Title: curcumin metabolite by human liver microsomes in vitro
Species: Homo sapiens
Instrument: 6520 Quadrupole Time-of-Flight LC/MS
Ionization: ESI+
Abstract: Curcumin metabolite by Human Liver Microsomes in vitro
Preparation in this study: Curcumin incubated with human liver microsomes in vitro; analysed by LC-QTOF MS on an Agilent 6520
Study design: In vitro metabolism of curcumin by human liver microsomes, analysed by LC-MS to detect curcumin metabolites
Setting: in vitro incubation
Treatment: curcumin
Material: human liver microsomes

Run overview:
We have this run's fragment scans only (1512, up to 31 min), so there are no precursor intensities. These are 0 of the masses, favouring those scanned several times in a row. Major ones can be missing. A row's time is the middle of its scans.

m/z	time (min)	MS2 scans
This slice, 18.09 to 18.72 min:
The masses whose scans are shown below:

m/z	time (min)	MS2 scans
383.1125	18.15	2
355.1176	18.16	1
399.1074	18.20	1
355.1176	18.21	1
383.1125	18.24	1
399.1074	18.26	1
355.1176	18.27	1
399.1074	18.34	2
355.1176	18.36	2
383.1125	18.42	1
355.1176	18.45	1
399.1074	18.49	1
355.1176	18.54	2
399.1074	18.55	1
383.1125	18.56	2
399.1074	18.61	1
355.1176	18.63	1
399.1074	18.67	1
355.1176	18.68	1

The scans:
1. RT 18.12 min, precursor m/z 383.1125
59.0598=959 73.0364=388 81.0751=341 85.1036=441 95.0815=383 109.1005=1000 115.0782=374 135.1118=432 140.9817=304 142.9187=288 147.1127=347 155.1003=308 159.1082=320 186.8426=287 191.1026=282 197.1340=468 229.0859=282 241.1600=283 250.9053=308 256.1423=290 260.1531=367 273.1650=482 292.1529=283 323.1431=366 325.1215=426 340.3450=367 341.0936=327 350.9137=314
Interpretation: Fragments with one fitting formula: 135.1118 C5H15N2O2+, 109.1005 C8H13+, 59.0598 C2H7N2+. Formula: undetermined. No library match.

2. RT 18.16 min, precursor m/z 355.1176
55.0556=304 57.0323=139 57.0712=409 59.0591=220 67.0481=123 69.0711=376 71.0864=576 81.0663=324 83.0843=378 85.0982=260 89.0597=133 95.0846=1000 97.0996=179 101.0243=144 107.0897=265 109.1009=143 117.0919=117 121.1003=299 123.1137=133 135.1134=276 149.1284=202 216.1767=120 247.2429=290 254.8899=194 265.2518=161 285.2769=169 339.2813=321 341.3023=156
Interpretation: Fragments with one fitting formula: 121.1003 C9H13+, 109.1009 C8H13+, 95.0846 C7H11+, 89.0597 C4H9O2+, 83.0843 C6H11+, 57.0323 C3H5O+. Formula: undetermined. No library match.

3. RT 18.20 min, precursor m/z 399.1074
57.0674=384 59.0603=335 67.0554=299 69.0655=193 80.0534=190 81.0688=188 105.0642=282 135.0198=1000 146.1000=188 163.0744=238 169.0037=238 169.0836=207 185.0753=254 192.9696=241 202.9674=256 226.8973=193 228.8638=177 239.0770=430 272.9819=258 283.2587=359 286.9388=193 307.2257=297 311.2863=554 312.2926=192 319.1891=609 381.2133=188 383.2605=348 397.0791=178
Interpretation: Fragments with one fitting formula: 81.0688 C6H9+, 59.0603 C2H7N2+. Formula: undetermined. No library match.

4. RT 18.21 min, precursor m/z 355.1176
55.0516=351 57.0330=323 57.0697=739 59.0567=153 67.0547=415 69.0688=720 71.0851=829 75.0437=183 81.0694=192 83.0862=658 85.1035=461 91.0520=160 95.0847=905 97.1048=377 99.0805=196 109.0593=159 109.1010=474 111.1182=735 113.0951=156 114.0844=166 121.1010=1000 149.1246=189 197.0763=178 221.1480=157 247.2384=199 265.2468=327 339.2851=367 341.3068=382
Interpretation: Tentative composition C20H19O6+. Estimated probability 0.59.
Fragment ions:
57.0330 C3H5O+
57.0697 C4H9+
67.0547 C5H7+
69.0688 C5H9+
71.0851 C5H11+
75.0437 C3H7O2+
81.0694 C6H9+
83.0862 C6H11+
95.0847 C7H11+
99.0805 C6H11O+
109.1010 C8H13+
121.1010 C9H13+

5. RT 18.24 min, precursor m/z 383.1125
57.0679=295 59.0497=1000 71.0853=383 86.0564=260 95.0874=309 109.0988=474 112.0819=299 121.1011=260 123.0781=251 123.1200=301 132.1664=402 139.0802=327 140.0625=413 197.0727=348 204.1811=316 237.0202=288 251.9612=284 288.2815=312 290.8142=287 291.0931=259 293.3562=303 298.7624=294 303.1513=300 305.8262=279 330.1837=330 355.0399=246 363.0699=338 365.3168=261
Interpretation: Tentative composition C21H19O7+. Some main peaks are unassigned, so the spectrum may be mixed.

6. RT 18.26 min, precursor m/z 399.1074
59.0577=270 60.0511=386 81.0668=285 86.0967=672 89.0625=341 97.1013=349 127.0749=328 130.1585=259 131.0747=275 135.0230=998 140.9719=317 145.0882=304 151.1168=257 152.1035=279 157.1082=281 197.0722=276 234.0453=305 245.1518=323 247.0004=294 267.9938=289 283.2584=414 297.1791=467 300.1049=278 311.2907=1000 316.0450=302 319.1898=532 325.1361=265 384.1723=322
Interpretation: Fragments with one fitting formula: 130.1585 C8H20N+, 97.1013 C7H13+, 86.0967 C5H12N+. Possible markers: 86.0967 (leucine or isoleucine immonium). Formula: undetermined. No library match.

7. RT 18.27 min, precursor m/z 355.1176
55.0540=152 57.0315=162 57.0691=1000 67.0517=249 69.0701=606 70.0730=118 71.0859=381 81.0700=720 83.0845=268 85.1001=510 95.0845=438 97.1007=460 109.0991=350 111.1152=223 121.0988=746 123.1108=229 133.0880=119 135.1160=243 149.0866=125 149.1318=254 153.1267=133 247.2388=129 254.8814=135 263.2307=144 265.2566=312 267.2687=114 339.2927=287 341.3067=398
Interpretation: Tentative composition C20H19O6+.

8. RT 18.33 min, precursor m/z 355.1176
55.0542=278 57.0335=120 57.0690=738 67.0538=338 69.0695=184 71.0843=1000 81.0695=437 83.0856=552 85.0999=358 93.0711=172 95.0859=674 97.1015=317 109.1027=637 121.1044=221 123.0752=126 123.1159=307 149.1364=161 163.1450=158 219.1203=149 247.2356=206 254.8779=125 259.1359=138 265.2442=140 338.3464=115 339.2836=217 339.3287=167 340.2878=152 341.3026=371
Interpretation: Tentative composition C20H19O6+.

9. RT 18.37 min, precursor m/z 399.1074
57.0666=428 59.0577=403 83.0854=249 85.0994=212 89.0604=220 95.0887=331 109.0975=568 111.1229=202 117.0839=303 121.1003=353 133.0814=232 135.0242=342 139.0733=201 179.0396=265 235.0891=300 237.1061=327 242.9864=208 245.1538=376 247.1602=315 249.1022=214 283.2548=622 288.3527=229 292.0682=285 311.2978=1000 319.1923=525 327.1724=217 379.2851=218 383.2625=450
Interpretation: Fragments with one fitting formula: 121.1003 C9H13+, 89.0604 C4H9O2+, 83.0854 C6H11+. Possible markers: 89.0604 (polyethylene glycol unit). Formula: undetermined. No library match.

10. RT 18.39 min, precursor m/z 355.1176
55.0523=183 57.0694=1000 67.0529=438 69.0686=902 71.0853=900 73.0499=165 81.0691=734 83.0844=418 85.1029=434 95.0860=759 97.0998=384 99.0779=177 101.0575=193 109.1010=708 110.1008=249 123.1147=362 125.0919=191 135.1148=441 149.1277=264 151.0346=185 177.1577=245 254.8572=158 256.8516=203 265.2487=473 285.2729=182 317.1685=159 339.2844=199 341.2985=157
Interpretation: Tentative composition C20H19O6+.

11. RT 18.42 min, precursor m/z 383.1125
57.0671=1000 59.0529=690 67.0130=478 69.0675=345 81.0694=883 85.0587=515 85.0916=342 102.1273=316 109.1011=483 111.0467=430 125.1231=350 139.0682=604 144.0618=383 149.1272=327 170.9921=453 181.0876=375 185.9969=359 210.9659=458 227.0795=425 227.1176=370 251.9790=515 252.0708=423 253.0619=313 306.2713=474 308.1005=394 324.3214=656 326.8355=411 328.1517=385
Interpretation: Tentative composition C21H19O7+. Some main peaks are unassigned, so the spectrum may be mixed.

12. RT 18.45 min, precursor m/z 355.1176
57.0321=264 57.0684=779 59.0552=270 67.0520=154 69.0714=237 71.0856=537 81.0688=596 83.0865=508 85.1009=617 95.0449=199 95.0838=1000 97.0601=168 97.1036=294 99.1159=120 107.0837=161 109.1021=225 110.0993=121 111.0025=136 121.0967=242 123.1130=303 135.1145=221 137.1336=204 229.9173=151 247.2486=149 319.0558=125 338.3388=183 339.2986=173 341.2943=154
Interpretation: Fragments with one fitting formula: 121.0967 C4H13N2O2+, 99.1159 C7H15+, 85.1009 C6H13+, 71.0856 C5H11+. Formula: undetermined. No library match.

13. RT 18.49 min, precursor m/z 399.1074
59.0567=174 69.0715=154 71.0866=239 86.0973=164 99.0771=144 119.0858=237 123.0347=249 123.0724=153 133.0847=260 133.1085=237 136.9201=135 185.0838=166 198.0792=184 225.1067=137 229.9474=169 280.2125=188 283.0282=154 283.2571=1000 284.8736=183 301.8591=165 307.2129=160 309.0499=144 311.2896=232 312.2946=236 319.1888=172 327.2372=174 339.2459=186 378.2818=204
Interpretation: Fragments with one fitting formula: 119.0858 C9H11+. Formula: undetermined. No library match.

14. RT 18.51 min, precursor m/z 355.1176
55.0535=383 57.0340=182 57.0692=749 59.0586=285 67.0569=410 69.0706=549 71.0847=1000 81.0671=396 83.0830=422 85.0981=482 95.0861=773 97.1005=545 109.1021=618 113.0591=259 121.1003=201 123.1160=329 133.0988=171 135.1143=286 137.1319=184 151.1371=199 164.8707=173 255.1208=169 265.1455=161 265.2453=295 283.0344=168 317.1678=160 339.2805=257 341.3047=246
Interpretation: Tentative composition C20H19O6+. Some main peaks are unassigned, so the spectrum may be mixed.

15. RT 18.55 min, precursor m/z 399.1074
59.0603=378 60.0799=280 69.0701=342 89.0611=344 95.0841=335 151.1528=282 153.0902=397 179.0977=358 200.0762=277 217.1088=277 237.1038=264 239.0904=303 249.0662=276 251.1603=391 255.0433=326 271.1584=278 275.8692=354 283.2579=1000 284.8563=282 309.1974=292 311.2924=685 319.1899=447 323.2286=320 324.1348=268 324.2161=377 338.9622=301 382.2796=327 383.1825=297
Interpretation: Fragments with one fitting formula: 69.0701 C5H9+, 60.0799 C3H10N+, 59.0603 C2H7N2+. Formula: undetermined. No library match.

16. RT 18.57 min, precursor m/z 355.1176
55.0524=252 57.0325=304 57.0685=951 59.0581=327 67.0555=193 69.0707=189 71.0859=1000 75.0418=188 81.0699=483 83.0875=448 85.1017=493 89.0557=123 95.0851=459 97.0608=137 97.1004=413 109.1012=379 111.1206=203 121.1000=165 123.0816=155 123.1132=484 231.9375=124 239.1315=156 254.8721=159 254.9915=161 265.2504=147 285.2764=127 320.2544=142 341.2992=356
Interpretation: Tentative composition C20H19O6+.

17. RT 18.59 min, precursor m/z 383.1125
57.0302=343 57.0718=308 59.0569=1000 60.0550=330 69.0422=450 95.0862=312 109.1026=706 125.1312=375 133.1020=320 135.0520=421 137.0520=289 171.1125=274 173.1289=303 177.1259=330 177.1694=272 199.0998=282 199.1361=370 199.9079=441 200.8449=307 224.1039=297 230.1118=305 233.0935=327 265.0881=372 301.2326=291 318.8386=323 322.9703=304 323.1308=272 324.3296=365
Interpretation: Fragments with one fitting formula: 125.1312 C9H17+, 95.0862 C7H11+. Formula: undetermined. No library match.

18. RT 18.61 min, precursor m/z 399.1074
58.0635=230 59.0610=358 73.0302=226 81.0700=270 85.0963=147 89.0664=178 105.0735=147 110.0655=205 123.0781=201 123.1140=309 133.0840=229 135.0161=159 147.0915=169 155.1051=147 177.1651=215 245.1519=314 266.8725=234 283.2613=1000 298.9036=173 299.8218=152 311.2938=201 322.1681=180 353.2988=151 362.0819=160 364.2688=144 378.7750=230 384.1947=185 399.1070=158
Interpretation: Fragments with one fitting formula: 147.0915 C9H11N2+, 81.0700 C6H9+, 59.0610 C2H7N2+. Formula: undetermined. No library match.

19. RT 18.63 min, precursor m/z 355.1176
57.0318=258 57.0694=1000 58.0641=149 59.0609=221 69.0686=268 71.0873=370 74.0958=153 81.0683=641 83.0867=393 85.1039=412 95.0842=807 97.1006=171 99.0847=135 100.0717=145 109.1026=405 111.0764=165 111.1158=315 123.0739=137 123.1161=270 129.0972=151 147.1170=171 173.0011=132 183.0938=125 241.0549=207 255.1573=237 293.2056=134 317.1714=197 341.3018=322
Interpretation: Tentative composition C20H19O6+. Some main peaks are unassigned, so the spectrum may be mixed.

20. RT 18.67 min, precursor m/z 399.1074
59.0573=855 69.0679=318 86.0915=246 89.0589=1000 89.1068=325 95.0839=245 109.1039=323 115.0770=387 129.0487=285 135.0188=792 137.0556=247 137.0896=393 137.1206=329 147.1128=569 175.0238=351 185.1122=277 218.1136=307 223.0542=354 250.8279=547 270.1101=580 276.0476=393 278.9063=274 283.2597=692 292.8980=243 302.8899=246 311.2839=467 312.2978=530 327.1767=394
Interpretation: Fragments with one fitting formula: 89.1068 C4H13N2+, 89.0589 C4H9O2+. Possible markers: 89.0589 (polyethylene glycol unit). Formula: undetermined. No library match.

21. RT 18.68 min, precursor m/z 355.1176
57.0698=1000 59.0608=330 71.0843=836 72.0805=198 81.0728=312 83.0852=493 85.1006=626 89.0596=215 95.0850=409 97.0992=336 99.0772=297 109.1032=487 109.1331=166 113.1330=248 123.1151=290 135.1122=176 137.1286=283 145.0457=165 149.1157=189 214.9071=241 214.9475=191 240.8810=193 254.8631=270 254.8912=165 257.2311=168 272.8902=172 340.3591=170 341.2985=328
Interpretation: Tentative composition C20H19O6+. Some main peaks are unassigned, so the spectrum may be mixed.

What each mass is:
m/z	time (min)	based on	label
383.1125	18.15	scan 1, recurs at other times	not assigned (perhaps background, or a peak's tail)
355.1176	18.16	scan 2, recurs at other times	not assigned (perhaps background, or a peak's tail)
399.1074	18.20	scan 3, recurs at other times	not assigned (perhaps background, or a peak's tail)
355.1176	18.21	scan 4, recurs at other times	tentatively C20H19O6+ (perhaps background, or a peak's tail)
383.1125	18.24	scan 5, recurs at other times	tentatively C21H19O7+ (the spectrum may be mixed) (perhaps background, or a peak's tail)
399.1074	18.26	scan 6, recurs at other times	not assigned (perhaps background, or a peak's tail)
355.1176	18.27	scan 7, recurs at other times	tentatively C20H19O6+ (perhaps background, or a peak's tail)
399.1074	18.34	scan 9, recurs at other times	not assigned (perhaps background, or a peak's tail)
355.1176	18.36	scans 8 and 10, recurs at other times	tentatively C20H19O6+ (perhaps background, or a peak's tail)
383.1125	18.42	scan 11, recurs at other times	tentatively C21H19O7+ (the spectrum may be mixed) (perhaps background, or a peak's tail)
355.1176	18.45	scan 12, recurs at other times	not assigned (perhaps background, or a peak's tail)
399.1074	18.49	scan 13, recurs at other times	not assigned (perhaps background, or a peak's tail)
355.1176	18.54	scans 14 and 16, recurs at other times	tentatively C20H19O6+ (the spectrum may be mixed) (perhaps background, or a peak's tail)
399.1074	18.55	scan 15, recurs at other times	not assigned (perhaps background, or a peak's tail)
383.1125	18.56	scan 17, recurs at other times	not assigned (perhaps background, or a peak's tail)
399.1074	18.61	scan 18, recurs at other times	not assigned (perhaps background, or a peak's tail)
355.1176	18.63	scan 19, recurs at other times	tentatively C20H19O6+ (the spectrum may be mixed) (perhaps background, or a peak's tail)
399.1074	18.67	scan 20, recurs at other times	not assigned (perhaps background, or a peak's tail)
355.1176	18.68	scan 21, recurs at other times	tentatively C20H19O6+ (the spectrum may be mixed) (perhaps background, or a peak's tail)